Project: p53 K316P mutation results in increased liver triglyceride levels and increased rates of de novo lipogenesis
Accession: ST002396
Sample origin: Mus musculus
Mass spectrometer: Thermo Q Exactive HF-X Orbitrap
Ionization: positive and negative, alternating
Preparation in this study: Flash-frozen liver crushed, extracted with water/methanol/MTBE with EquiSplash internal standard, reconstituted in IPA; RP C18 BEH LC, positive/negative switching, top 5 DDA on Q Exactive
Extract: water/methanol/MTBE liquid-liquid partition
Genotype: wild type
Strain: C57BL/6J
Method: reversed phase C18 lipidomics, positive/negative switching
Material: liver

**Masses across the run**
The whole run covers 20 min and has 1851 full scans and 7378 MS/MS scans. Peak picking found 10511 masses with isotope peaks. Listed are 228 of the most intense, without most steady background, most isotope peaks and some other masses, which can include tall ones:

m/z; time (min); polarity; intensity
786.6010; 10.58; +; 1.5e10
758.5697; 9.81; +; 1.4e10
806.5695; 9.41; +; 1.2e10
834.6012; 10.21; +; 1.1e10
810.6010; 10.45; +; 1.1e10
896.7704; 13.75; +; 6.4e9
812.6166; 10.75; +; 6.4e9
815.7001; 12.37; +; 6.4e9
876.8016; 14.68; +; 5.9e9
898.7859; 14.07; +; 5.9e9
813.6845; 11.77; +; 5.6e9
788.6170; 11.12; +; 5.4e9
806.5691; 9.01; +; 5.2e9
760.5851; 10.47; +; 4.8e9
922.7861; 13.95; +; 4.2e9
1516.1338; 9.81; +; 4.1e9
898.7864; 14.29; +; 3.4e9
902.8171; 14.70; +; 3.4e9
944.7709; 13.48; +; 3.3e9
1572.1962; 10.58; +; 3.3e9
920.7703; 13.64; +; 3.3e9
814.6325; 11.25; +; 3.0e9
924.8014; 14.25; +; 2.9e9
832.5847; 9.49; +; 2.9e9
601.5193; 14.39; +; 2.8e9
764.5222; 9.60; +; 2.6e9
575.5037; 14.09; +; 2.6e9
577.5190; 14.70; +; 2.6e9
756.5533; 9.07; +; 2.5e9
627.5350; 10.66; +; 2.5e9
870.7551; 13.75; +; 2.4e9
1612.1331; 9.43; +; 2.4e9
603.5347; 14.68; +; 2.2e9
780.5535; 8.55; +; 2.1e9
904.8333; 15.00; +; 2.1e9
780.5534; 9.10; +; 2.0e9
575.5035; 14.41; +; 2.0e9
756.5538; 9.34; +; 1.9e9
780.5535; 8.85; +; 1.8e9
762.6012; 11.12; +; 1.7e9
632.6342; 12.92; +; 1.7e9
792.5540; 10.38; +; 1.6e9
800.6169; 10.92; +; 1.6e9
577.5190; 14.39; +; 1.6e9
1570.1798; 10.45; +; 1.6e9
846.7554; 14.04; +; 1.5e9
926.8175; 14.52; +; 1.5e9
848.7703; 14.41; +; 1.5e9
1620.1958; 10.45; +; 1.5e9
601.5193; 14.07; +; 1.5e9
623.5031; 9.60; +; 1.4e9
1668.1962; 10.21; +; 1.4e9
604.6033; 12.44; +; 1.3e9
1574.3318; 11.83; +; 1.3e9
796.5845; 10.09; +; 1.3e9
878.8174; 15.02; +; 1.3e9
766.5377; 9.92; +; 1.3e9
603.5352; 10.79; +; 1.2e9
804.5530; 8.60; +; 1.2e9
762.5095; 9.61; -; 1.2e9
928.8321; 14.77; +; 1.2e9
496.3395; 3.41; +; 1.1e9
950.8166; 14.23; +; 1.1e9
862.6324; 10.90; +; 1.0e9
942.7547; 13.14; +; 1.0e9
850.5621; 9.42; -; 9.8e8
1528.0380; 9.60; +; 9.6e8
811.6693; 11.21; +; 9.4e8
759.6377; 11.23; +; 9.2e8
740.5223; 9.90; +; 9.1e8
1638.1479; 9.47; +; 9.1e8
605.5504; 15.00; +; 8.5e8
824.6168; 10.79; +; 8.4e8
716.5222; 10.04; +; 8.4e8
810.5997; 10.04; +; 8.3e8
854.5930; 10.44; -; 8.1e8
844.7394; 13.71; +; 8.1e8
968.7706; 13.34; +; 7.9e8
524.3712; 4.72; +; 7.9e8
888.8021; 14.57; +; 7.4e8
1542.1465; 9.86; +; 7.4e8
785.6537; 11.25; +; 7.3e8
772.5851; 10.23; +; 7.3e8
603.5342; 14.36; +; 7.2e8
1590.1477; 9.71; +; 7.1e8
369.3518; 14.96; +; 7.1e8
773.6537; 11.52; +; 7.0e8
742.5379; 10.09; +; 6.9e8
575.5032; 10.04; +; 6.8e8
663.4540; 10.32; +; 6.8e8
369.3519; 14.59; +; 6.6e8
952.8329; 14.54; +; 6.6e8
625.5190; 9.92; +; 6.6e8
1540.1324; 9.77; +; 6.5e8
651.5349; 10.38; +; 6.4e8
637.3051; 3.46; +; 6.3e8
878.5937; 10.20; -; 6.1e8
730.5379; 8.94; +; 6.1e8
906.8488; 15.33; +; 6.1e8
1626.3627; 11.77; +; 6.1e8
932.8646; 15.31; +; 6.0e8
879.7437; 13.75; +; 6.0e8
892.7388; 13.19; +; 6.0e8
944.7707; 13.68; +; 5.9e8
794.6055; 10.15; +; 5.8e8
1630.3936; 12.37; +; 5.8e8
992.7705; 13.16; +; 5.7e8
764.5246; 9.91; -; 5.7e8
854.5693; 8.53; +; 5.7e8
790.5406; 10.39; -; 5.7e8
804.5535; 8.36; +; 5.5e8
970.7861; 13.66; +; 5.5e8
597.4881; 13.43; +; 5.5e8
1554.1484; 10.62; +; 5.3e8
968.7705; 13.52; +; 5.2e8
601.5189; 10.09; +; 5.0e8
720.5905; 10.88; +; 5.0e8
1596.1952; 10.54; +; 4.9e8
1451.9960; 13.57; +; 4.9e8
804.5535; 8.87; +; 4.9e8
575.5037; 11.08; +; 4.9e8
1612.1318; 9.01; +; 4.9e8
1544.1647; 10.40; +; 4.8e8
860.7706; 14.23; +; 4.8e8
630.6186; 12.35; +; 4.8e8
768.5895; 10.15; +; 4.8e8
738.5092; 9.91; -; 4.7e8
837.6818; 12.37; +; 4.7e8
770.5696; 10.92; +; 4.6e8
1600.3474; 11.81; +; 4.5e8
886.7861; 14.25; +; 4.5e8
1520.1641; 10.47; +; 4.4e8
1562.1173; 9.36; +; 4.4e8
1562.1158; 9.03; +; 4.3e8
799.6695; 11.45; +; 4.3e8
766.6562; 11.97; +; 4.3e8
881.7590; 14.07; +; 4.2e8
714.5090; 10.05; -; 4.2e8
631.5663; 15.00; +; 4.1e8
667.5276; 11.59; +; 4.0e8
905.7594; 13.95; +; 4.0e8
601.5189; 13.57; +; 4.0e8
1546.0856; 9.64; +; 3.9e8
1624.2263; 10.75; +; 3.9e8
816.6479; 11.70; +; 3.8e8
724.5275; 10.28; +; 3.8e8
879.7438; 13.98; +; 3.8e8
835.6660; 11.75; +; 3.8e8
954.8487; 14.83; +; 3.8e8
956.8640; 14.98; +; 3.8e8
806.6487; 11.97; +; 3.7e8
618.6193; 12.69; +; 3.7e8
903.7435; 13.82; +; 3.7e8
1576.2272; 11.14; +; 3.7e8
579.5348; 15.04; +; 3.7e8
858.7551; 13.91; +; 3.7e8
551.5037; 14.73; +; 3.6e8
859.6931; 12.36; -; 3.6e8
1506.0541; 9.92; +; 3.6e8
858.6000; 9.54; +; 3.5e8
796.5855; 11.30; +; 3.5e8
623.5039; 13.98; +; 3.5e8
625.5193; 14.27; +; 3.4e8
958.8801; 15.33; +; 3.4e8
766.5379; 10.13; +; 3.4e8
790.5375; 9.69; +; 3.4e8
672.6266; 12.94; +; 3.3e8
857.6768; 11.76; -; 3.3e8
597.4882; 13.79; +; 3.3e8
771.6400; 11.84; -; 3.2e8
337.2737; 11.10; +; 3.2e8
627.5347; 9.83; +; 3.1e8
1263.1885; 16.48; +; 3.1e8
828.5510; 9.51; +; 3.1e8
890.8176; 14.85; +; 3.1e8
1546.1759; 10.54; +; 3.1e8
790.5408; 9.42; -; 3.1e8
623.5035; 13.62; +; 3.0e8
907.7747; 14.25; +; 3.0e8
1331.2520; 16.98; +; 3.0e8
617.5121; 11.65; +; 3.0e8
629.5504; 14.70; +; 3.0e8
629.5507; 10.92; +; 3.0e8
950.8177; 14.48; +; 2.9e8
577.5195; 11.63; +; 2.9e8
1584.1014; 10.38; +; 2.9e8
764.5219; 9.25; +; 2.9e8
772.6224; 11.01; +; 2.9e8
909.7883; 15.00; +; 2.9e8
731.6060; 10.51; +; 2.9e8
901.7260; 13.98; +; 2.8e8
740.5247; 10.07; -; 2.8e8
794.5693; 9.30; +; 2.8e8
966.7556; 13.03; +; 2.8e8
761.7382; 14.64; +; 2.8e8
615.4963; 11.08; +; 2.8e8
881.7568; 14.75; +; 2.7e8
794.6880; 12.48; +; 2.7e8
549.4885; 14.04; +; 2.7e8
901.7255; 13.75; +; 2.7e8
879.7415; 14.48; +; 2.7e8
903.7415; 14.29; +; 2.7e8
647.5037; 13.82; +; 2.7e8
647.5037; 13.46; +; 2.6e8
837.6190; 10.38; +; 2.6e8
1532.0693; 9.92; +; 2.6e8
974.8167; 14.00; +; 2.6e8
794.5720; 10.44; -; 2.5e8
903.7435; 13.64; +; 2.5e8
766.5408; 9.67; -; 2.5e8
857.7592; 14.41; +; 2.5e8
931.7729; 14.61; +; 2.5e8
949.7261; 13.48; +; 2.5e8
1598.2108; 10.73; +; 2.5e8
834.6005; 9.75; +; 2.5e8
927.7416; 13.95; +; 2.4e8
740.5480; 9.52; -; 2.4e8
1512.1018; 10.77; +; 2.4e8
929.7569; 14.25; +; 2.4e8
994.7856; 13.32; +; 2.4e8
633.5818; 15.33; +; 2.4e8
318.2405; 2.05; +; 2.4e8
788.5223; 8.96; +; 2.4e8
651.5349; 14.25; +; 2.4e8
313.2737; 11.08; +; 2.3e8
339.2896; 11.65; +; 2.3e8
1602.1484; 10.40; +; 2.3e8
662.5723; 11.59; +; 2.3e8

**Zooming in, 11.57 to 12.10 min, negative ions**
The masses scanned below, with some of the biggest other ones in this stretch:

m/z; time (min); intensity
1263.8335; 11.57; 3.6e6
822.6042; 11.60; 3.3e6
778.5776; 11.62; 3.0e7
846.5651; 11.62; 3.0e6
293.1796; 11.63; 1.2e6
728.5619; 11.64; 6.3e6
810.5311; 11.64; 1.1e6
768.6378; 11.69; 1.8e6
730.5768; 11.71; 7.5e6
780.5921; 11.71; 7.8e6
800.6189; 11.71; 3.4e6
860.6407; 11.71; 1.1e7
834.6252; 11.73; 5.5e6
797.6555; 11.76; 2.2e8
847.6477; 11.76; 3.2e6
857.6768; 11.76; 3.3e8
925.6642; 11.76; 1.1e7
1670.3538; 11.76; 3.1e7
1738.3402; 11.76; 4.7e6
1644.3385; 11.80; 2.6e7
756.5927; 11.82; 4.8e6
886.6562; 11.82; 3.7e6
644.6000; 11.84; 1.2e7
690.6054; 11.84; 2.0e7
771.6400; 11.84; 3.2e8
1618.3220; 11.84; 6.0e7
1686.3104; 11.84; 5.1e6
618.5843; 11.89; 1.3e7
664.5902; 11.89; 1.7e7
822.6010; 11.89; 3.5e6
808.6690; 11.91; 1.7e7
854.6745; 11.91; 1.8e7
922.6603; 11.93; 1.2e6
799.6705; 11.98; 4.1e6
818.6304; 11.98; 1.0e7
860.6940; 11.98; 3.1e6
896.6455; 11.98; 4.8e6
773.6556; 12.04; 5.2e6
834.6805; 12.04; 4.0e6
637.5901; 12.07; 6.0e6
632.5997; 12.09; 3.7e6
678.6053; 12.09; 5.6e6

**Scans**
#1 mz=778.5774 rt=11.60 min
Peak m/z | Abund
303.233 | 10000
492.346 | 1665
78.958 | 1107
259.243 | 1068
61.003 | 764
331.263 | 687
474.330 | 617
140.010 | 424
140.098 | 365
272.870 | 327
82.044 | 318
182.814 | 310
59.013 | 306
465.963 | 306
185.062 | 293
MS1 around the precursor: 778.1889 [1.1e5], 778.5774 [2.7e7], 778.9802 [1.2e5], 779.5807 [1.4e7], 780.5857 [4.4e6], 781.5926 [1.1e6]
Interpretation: Likely formula C45H82NO7P ([M-H]-, ion C45H81NO7P-). (p = 0.98). Likely class: Glycerophospholipids.
Assigned peaks:
  m/z 259.243 C19H31-
  m/z 303.233 C20H31O2-
  m/z 492.346 C25H51NO6P-

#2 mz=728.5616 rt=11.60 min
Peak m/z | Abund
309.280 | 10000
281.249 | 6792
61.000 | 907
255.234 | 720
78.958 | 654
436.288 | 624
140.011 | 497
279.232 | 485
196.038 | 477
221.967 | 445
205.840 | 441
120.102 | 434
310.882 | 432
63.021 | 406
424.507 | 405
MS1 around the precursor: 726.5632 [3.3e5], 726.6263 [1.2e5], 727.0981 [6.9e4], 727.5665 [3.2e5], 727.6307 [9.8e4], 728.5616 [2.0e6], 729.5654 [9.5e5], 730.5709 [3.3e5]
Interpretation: Likely formula C41H80NO7P ([M-H]-, ion C41H79NO7P-). (p = 0.95). Likely class: Glycerophospholipids.
Assigned peaks:
  m/z 140.011 C2H7NO4P-
  m/z 255.234 C16H31O2-
  m/z 281.249 C18H33O2-
  m/z 309.280 C20H37O2-

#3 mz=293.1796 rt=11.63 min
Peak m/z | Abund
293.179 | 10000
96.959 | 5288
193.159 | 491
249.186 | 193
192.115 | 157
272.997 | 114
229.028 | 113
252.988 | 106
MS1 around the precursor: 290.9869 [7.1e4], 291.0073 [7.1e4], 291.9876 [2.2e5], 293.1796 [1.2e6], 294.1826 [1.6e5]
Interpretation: Likely formula C14H30O4S ([M-H]-, ion C14H29O4S-).

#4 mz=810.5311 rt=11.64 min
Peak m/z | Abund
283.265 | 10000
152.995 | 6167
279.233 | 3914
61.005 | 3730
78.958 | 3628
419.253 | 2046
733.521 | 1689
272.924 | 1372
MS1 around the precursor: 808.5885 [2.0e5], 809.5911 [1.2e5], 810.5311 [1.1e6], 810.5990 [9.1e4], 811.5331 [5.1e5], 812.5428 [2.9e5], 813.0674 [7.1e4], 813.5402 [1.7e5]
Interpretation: The ion is C44H77NO10P-.

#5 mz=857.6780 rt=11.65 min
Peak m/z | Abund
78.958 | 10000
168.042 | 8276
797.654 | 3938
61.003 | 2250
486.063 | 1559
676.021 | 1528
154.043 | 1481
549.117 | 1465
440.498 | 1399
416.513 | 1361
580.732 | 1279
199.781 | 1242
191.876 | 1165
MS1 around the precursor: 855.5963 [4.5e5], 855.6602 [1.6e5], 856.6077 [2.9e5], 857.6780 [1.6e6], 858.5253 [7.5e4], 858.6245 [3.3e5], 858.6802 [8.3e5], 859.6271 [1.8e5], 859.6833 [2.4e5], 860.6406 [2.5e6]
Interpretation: The ion is C48H94N2O8P-. A better scan would help confirm this.

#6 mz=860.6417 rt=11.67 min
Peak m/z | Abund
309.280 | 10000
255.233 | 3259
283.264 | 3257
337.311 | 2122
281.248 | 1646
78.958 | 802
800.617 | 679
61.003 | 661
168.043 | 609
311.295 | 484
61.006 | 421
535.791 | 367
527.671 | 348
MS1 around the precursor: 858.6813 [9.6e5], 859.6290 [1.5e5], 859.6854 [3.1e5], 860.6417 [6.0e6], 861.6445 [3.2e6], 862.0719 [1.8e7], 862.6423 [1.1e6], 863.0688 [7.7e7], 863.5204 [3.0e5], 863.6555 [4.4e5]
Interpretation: Level 3: PC 38:1 | C46H90NO8P | [M+HCOO]-.
Assigned peaks:
  m/z 255.233 C16H31O2-
  m/z 283.264 C18H35O2-
  m/z 309.280 C20H37O2-
  m/z 337.311 C22H41O2-
  m/z 800.617 C45H87NO8P-

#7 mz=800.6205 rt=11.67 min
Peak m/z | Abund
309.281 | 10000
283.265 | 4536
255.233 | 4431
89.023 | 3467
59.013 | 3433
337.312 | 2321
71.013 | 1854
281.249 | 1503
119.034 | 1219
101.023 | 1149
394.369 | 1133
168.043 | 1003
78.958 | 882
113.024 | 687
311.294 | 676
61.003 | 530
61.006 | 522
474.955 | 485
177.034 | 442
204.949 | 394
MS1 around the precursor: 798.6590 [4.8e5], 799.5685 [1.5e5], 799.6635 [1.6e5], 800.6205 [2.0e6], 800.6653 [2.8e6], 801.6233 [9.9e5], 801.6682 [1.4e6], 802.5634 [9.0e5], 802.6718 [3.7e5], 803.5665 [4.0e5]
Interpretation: Likely formula C45H88NO8P ([M-H]-, ion C45H87NO8P-). (p = 0.91) Likely class: Glycerophospholipids. The spectrum may be mixed.
Assigned peaks:
  m/z 168.043 C4H11NO4P-
  m/z 177.034 C6H10O4P-
  m/z 255.233 C16H31O2-
  m/z 281.249 C18H33O2-
  m/z 283.265 C18H35O2-
  m/z 309.281 C20H37O2-
  m/z 337.312 C22H41O2-
  m/z 394.369 C25H48NO2-
Possible structures for C45H88NO8P [M-H]- (probability):
  CCCCCCCCC=CCCCCCCCCCCCC(=O)OC(COC(=O)CCCCCCCCCCCCCCC)COP(=O)(O)OCCN(C)C 0.18
  CCCCCCCCC=CCCCCCCCCCCCC(=O)OCC(COP(=O)(O)OCCN(C)C)OC(=O)CCCCCCCCCCCCCCC 0.07
  not listed 0.75

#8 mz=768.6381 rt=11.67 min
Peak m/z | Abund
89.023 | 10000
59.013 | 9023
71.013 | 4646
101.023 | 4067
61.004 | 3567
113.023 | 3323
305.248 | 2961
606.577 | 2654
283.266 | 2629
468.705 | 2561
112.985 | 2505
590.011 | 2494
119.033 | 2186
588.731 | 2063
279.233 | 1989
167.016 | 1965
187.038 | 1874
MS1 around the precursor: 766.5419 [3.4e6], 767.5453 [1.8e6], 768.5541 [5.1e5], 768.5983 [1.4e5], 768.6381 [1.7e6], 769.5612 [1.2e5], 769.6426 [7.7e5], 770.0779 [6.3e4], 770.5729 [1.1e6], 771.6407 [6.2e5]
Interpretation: Tentative composition C45H86NO8-. Another ion of the same compound would help confirm this.

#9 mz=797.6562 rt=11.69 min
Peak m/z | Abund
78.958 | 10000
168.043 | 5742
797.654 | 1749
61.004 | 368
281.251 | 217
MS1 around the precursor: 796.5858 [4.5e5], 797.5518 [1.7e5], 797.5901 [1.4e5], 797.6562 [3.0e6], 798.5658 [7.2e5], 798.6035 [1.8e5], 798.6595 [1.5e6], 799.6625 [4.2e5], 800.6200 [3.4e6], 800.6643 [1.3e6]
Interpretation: Appears at about the same time as scan 5, whose fragments include this mass, so it may be a piece broken off in the ion source. Without that clue: Tentative composition C46H90N2O6P-.

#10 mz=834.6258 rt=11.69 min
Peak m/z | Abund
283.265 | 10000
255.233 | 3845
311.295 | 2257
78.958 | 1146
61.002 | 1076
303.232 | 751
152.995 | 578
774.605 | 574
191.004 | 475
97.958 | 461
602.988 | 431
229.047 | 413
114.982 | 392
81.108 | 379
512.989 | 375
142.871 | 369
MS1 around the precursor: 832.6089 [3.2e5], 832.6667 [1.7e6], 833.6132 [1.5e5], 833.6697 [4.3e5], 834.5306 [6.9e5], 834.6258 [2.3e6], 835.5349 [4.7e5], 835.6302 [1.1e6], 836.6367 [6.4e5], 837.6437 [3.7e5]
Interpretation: Level 3: PC 18:0_18:0 | C44H88NO8P | [M+HCOO]-. Branching and the place of the chain on the backbone are not determined.
Assigned peaks:
  m/z 255.233 C16H31O2-
  m/z 283.265 C18H35O2-
  m/z 311.295 C20H39O2-
  m/z 774.605 C43H85NO8P-

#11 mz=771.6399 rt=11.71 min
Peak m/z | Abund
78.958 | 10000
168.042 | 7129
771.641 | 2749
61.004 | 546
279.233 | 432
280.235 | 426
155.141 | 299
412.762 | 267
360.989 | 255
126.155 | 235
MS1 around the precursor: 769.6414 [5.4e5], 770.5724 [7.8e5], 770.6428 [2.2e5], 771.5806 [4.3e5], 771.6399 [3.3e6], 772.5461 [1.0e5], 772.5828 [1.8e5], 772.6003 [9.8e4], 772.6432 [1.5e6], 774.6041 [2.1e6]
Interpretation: Tentative composition C44H88N2O6P-. A better scan would help confirm this.

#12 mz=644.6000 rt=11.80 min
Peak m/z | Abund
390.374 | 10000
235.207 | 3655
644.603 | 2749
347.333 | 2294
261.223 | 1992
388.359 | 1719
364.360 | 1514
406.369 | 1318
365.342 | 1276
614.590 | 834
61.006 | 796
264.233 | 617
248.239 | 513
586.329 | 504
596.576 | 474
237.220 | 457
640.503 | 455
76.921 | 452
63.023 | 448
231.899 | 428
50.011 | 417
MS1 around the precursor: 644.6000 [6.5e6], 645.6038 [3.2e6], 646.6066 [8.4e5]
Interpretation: The ion is C42H78NO3-. (p = 1.00).
Assigned peaks:
  m/z 63.023 C5H3-
  m/z 235.207 C16H27O-
  m/z 248.239 C17H30N-
  m/z 261.223 C18H29O-
  m/z 347.333 C24H43O-
  m/z 364.360 C24H46NO-
  m/z 365.342 C24H45O2-
  m/z 388.359 C26H46NO-
  m/z 390.374 C26H48NO-
  m/z 406.369 C26H48NO2-
  m/z 614.590 C41H76NO2-
  m/z 644.603 precursor

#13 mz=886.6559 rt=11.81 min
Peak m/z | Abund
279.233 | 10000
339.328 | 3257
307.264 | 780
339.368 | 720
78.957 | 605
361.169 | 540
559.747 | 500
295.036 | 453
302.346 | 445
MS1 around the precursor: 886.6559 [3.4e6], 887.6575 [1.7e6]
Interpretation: Likely formula C48H92NO8P ([M+HCOO]-, ion C49H93NO10P-). (p = 0.91). Likely class: Glycerophospholipids.
Assigned peaks:
  m/z 279.233 C18H31O2-
  m/z 307.264 C20H35O2-
  m/z 339.328 C22H43O2-

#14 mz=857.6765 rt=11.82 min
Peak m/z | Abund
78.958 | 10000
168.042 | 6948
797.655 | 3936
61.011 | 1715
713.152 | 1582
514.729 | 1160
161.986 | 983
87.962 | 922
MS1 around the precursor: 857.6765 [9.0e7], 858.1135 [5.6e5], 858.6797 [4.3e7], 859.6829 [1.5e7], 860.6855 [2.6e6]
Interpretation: Level 3: SM 42:2;O2 | C47H93N2O6P | [M+HCOO]-.
Assigned peaks:
  m/z 168.042 C8H8O4-•
  m/z 797.655 C46H90N2O6P-

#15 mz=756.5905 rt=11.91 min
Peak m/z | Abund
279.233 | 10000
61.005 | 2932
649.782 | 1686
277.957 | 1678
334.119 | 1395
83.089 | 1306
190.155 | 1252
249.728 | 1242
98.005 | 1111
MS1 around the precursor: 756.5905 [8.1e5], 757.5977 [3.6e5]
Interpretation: Probably PE O-38:2, C43H84NO7P, as [M-H]-. (p = 0.72).
Assigned peaks:
  m/z 279.233 C18H31O2-
  m/z 334.119 C14H23O7P-•

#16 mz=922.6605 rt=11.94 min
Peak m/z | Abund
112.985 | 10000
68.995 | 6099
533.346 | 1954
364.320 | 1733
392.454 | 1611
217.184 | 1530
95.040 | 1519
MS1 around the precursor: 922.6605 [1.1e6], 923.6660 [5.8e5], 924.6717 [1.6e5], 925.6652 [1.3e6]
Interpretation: Tentative composition C50H91F3NO10-. Another ion of the same compound would help confirm this.

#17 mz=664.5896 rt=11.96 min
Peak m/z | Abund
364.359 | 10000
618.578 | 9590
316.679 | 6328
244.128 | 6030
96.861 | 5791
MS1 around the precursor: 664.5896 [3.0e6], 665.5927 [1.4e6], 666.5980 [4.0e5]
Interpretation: The ion is C41H78NO5-.

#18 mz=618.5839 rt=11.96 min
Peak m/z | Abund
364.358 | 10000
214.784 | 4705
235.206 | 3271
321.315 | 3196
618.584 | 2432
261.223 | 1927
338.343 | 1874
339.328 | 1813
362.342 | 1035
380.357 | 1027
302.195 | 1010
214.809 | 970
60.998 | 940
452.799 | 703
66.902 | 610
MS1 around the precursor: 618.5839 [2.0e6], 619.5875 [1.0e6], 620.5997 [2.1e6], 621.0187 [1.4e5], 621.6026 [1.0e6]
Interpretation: Likely formula C40H77NO3 ([M-H]-, ion C40H76NO3-). A better scan would help confirm this. (p = 0.93).
Assigned peaks:
  m/z 261.223 C18H29O-
  m/z 338.343 C22H44NO-
  m/z 339.328 C22H43O2-
  m/z 364.358 C24H46NO-
  m/z 618.584 precursor

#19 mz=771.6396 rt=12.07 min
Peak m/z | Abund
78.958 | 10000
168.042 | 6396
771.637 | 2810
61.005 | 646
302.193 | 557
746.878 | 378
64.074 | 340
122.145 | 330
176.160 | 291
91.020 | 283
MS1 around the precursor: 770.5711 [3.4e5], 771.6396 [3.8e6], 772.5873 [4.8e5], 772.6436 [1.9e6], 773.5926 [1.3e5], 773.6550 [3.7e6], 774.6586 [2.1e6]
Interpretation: Tentative composition C44H88N2O6P-.

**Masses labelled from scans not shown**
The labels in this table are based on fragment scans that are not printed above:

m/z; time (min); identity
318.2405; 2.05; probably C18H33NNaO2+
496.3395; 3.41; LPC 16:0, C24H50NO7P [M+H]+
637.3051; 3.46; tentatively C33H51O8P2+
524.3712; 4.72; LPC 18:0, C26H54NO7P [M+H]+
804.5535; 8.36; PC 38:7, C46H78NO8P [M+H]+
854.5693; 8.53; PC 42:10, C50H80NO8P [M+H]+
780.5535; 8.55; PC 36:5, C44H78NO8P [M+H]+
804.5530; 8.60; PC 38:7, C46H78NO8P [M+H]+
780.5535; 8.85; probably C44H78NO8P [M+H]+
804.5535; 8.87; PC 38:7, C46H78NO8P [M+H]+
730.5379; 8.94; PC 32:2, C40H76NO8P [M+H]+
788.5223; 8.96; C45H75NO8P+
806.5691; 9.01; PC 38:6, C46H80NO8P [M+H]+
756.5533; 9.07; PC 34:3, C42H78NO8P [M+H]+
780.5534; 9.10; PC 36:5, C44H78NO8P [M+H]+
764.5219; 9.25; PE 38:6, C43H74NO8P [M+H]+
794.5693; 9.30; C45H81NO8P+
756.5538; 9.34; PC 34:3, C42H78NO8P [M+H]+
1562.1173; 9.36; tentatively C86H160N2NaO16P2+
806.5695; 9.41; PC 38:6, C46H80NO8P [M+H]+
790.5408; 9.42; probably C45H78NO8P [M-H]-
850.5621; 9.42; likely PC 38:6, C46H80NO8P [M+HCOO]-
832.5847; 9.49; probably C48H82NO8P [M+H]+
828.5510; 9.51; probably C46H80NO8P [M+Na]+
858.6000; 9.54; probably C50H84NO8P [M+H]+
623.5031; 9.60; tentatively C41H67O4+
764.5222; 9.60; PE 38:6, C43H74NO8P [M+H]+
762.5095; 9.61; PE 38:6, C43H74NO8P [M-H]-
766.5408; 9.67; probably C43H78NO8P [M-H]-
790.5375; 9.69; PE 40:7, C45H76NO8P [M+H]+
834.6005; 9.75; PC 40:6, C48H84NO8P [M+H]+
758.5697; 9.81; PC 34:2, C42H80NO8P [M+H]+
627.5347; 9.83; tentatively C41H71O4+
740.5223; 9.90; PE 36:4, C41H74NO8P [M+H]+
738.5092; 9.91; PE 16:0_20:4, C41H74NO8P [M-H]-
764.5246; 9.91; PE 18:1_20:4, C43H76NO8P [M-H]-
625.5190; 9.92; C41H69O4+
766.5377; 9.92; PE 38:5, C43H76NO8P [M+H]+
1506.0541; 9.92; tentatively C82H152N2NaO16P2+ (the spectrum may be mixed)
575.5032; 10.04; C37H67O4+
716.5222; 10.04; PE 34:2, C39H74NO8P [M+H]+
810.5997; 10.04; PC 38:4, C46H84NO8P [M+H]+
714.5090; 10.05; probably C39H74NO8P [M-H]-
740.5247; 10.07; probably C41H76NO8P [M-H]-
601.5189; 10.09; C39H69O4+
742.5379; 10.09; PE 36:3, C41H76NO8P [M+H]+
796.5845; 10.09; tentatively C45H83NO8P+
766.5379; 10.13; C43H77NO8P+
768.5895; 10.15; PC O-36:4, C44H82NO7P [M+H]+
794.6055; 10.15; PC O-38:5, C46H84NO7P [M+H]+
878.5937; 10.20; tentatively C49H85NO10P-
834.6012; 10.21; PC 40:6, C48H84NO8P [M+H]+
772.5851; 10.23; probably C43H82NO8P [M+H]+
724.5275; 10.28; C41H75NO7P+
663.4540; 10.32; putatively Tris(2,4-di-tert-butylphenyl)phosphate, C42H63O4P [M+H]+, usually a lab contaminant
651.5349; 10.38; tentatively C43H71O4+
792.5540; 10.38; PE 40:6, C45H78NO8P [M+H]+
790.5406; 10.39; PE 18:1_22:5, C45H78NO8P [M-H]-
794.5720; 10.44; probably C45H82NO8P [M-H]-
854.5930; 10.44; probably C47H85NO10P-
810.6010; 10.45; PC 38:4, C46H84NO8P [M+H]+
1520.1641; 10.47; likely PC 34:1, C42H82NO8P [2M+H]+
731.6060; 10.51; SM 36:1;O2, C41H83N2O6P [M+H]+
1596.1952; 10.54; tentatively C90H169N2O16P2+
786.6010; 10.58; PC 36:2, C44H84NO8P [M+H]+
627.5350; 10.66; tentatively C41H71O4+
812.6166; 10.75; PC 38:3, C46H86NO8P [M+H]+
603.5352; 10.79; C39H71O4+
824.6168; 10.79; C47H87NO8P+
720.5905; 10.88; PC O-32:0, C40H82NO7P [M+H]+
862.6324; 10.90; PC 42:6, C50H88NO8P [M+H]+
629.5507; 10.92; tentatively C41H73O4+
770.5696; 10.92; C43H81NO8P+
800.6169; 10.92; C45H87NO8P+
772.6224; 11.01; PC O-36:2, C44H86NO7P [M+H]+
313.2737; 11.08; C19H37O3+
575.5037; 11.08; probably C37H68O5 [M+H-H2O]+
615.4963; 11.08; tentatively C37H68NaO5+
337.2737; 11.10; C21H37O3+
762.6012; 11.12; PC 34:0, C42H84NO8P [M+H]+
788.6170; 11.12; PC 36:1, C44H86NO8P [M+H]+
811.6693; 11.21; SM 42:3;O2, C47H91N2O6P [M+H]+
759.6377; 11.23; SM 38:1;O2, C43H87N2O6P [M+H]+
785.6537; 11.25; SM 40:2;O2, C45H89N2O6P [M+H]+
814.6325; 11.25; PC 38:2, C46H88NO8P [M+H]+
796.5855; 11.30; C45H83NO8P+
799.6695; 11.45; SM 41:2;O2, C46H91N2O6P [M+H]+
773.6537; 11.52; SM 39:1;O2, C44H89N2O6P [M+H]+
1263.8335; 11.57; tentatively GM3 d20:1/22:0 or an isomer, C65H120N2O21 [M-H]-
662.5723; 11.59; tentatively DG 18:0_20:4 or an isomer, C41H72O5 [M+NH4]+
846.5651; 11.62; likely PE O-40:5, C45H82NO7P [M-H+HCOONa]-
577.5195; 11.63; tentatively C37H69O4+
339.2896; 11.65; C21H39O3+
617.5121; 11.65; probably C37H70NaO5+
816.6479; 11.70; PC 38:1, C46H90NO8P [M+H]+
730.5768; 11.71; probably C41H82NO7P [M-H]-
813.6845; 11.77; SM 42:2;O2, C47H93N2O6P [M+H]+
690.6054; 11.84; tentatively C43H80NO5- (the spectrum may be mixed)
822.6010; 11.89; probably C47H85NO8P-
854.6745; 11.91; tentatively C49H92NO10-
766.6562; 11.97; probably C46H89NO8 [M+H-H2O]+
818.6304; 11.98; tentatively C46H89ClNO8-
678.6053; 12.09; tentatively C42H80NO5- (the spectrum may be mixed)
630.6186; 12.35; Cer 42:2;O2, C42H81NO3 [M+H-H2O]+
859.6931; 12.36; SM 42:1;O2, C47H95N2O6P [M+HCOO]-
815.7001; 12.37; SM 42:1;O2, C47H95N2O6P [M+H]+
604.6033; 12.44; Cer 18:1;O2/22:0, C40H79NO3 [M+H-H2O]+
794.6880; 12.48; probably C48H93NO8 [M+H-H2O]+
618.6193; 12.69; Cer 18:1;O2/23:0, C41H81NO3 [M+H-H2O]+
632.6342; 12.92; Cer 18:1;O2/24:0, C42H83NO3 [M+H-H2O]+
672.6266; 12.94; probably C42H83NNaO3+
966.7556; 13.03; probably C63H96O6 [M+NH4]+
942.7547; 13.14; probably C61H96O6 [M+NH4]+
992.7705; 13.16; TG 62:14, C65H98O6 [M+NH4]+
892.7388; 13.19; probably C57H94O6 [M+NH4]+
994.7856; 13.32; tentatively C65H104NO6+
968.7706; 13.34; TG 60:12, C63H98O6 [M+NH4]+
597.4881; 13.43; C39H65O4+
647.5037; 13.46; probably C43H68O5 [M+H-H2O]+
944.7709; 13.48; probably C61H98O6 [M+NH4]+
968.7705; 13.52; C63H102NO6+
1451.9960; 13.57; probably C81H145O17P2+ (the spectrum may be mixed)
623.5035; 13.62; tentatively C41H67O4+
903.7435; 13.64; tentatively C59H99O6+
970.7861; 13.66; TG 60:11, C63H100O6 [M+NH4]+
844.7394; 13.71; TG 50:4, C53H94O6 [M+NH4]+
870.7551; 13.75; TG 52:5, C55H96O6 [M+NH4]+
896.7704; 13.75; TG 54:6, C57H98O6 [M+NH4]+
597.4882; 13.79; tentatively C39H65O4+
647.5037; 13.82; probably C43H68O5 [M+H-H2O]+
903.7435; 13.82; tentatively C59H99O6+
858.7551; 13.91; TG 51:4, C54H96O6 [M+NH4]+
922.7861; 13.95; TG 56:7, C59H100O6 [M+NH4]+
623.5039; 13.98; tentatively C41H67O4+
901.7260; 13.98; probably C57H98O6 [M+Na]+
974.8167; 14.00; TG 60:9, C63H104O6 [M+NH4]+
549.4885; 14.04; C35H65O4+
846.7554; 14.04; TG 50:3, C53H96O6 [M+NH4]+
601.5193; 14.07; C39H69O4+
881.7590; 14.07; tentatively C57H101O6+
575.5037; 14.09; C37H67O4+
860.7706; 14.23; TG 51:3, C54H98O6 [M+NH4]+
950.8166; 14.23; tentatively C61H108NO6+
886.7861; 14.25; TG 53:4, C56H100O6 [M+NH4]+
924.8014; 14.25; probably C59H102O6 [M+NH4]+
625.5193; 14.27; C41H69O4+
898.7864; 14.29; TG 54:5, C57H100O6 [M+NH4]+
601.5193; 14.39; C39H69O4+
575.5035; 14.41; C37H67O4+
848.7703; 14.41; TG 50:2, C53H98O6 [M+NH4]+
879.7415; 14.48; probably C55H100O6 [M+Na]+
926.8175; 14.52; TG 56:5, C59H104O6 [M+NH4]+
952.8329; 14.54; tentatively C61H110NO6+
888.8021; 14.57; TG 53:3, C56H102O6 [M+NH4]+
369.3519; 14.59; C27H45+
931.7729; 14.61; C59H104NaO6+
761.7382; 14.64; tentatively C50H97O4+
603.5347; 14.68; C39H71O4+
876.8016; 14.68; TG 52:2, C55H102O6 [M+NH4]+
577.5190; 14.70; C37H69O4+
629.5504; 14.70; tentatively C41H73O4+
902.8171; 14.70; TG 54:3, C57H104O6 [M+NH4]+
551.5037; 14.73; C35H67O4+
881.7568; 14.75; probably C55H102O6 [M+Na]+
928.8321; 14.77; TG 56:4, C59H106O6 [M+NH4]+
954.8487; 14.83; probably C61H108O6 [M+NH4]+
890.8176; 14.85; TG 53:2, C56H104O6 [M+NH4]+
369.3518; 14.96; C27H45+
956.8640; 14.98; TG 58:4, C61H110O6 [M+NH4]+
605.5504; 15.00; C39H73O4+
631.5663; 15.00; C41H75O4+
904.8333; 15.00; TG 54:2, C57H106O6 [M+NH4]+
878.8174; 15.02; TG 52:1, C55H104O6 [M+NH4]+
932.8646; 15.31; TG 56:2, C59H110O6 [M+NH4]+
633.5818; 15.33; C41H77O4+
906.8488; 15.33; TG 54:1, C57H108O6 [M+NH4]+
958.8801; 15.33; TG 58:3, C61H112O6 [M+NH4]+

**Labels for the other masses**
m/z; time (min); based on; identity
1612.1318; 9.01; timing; probably [2M+H]+ of the molecule that gives 806.5691 (PC 38:6)
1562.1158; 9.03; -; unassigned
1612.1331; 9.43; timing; probably [2M+H]+ of the molecule that gives 806.5695 (PC 38:6)
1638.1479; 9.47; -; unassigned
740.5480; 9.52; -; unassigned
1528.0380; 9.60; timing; probably [2M+H]+ of the molecule that gives 764.5222 (PE 38:6)
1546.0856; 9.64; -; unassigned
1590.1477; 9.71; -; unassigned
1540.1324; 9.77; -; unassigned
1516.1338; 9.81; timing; probably [2M+H]+ of the molecule that gives 758.5697 (PC 34:2)
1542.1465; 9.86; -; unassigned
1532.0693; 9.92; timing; probably [2M+H]+ of the molecule that gives 766.5377 (PE 38:5)
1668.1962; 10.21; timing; probably [2M+H]+ of the molecule that gives 834.6012 (PC 40:6)
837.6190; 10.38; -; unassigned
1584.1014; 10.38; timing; probably [2M+H]+ of the molecule that gives 792.5540 (PE 40:6)
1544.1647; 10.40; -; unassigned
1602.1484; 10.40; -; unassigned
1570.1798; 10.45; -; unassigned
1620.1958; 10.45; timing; probably [2M+H]+ of the molecule that gives 810.6010 (PC 38:4)
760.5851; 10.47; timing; probably [M+H]+ of the molecule that gives 1520.1641 (likely PC 34:1)
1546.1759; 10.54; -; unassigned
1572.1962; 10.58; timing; probably [2M+H]+ of the molecule that gives 786.6010 (PC 36:2)
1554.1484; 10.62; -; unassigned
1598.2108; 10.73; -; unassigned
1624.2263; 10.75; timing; probably [2M+H]+ of the molecule that gives 812.6166 (PC 38:3)
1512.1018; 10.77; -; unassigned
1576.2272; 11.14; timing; probably [2M+H]+ of the molecule that gives 788.6170 (PC 36:1)
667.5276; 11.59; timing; probably [M+Na]+ of the molecule that gives 662.5723 (tentatively DG 18:0_20:4 or an isomer)
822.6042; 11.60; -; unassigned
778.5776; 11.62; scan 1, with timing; probably [M-H]- of the molecule that gives 846.5651 (likely PE O-40:5)
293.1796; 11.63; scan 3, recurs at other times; probably C14H30O4S [M-H]- (perhaps background, or a peak's tail)
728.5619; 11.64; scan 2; probably C41H80NO7P [M-H]-
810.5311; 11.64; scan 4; probably C44H77NO10P-
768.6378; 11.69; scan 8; tentatively C45H86NO8-
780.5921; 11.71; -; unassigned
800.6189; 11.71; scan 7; probably C45H88NO8P [M-H]- (the spectrum may be mixed)
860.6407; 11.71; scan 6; PC 38:1, C46H90NO8P [M+HCOO]-
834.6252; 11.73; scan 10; PC 18:0_18:0, C44H88NO8P [M+HCOO]-
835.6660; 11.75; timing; probably [M+Na]+ of the molecule that gives 813.6845 (SM 42:2;O2)
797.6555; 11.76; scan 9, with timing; C46H90N2O6P-, probably an in-source fragment of the molecule that gives 857.6768 (SM 42:2;O2)
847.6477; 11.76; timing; probably [M+Cl]- of the molecule that gives 857.6768 (SM 42:2;O2)
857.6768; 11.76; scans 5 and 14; SM 42:2;O2, C47H93N2O6P [M+HCOO]-
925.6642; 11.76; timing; probably [M+HCOO+HCOONa]- of the molecule that gives 857.6768 (SM 42:2;O2)
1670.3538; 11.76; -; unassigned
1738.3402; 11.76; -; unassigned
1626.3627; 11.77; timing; probably [2M+H]+ of the molecule that gives 813.6845 (SM 42:2;O2)
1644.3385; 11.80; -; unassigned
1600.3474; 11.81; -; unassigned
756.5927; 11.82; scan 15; likely PE O-38:2, C43H84NO7P [M-H]-
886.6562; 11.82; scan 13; probably C48H92NO8P [M+HCOO]-
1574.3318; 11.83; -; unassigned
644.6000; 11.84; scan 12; C42H78NO3-
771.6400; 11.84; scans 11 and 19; tentatively C44H88N2O6P-
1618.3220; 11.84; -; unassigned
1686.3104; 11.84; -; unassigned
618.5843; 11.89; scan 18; probably C40H77NO3 [M-H]-
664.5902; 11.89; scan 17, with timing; probably [M+HCOO]- of the molecule that gives 618.5843 (C40H77NO3)
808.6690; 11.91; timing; probably [M-H]- of the molecule that gives 854.6745 (tentatively C48H91NO8)
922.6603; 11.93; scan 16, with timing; tentatively C50H91F3NO10-, though it may just be [M+HCOO+HCOONa]- of the molecule that gives 854.6745 (tentatively C48H91NO8)
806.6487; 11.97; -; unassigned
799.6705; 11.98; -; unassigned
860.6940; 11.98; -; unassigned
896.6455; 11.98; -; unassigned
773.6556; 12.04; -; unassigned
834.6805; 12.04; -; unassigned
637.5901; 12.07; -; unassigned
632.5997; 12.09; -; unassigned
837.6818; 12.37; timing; probably [M+Na]+ of the molecule that gives 815.7001 (SM 42:1;O2)
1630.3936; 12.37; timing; probably [2M+H]+ of the molecule that gives 815.7001 (SM 42:1;O2)
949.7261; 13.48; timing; probably [M+Na]+ of the molecule that gives 944.7709 (C61H98O6)
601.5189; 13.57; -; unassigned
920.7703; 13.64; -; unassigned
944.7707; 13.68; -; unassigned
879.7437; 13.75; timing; probably [M+H]+ of the molecule that gives 896.7704 (TG 54:6)
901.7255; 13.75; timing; probably [M+Na]+ of the molecule that gives 896.7704 (TG 54:6)
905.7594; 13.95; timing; probably [M+H]+ of the molecule that gives 922.7861 (TG 56:7)
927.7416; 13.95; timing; probably [M+Na]+ of the molecule that gives 922.7861 (TG 56:7)
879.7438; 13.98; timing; probably [M+H]+ of the molecule that gives 901.7260 (C57H98O6)
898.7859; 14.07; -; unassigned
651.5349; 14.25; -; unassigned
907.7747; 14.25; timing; probably [M+H]+ of the molecule that gives 924.8014 (C59H102O6)
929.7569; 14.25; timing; probably [M+Na]+ of the molecule that gives 924.8014 (C59H102O6)
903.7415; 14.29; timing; probably [M+Na]+ of the molecule that gives 898.7864 (TG 54:5)
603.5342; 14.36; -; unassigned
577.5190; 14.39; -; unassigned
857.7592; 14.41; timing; probably [M+H]+ of the molecule that gives 879.7415 (C55H100O6)
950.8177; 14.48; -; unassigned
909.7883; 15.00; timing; probably [M+Na]+ of the molecule that gives 904.8333 (TG 54:2)
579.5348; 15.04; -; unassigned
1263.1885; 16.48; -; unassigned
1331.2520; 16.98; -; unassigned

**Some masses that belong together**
- At 9.01 min, 2 masses probably come from one molecule, PC 38:6 (C46H80NO8P): 806.5691 [M+H]+ and 1612.1318 [2M+H]+.
- At 9.41 min, 2 masses probably come from one molecule, PC 38:6 (C46H80NO8P): 806.5695 [M+H]+ and 1612.1331 [2M+H]+.
- At 9.60 min, 2 masses probably come from one molecule, PE 38:6 (C43H74NO8P): 764.5222 [M+H]+ and 1528.0380 [2M+H]+.
- At 9.81 min, 2 masses probably come from one molecule, PC 34:2 (C42H80NO8P): 758.5697 [M+H]+ and 1516.1338 [2M+H]+.
- At 9.92 min, 2 masses probably come from one molecule, PE 38:5 (C43H76NO8P): 766.5377 [M+H]+ and 1532.0693 [2M+H]+.
- At 10.21 min, 2 masses probably come from one molecule, PC 40:6 (C48H84NO8P): 834.6012 [M+H]+ and 1668.1962 [2M+H]+.
- At 10.38 min, 2 masses probably come from one molecule, PE 40:6 (C45H78NO8P): 792.5540 [M+H]+ and 1584.1014 [2M+H]+.
- At 10.45 min, 2 masses probably come from one molecule, PC 38:4 (C46H84NO8P): 810.6010 [M+H]+ and 1620.1958 [2M+H]+.
- At 10.47 min, 2 masses probably come from one molecule, likely PC 34:1 (C42H82NO8P): 1520.1641 [2M+H]+ and 760.5851 [M+H]+.
- At 10.58 min, 2 masses probably come from one molecule, PC 36:2 (C44H84NO8P): 786.6010 [M+H]+ and 1572.1962 [2M+H]+.
- At 10.75 min, 2 masses probably come from one molecule, PC 38:3 (C46H86NO8P): 812.6166 [M+H]+ and 1624.2263 [2M+H]+.
- At 11.12 min, 2 masses probably come from one molecule, PC 36:1 (C44H86NO8P): 788.6170 [M+H]+ and 1576.2272 [2M+H]+.
- At 11.59 min, 2 masses probably come from one molecule, tentatively DG 18:0_20:4 or an isomer (C41H72O5): 662.5723 [M+NH4]+ and 667.5276 [M+Na]+.
- At 11.62 min, 2 masses probably come from one molecule, likely PE O-40:5 (C45H82NO7P): 846.5651 [M-H+HCOONa]- and 778.5776 [M-H]-.
- At 11.76 min, 4 masses probably come from one molecule, SM 42:2;O2 (C47H93N2O6P): 857.6768 [M+HCOO]-, 847.6477 [M+Cl]-, 925.6642 [M+HCOO+HCOONa]- and 797.6555 fragment.
- At 11.77 min, 3 masses probably come from one molecule, SM 42:2;O2 (C47H93N2O6P): 813.6845 [M+H]+, 835.6660 [M+Na]+ and 1626.3627 [2M+H]+.
- At 11.89 min, 2 masses probably come from one molecule, C40H77NO3: 618.5843 [M-H]- and 664.5902 [M+HCOO]-.
- At 11.91 min, 2 masses probably come from one molecule, C48H91NO8: 854.6745 [M+HCOO]- and 808.6690 [M-H]-.
- At 12.37 min, 3 masses probably come from one molecule, SM 42:1;O2 (C47H95N2O6P): 815.7001 [M+H]+, 837.6818 [M+Na]+ and 1630.3936 [2M+H]+.
- At 13.48 min, 2 masses probably come from one molecule, C61H98O6: 944.7709 [M+NH4]+ and 949.7261 [M+Na]+.
- At 13.75 min, 3 masses probably come from one molecule, TG 54:6 (C57H98O6): 896.7704 [M+NH4]+, 879.7437 [M+H]+ and 901.7255 [M+Na]+.
- At 13.95 min, 3 masses probably come from one molecule, TG 56:7 (C59H100O6): 922.7861 [M+NH4]+, 905.7594 [M+H]+ and 927.7416 [M+Na]+.
- At 13.98 min, 2 masses probably come from one molecule, C57H98O6: 901.7260 [M+Na]+ and 879.7438 [M+H]+.
- At 14.25 min, 3 masses probably come from one molecule, C59H102O6: 924.8014 [M+NH4]+, 907.7747 [M+H]+ and 929.7569 [M+Na]+.
- At 14.29 min, 2 masses probably come from one molecule, TG 54:5 (C57H100O6): 898.7864 [M+NH4]+ and 903.7415 [M+Na]+.
- At 14.48 min, 2 masses probably come from one molecule, C55H100O6: 879.7415 [M+Na]+ and 857.7592 [M+H]+.
- At 15.00 min, 2 masses probably come from one molecule, TG 54:2 (C57H106O6): 904.8333 [M+NH4]+ and 909.7883 [M+Na]+.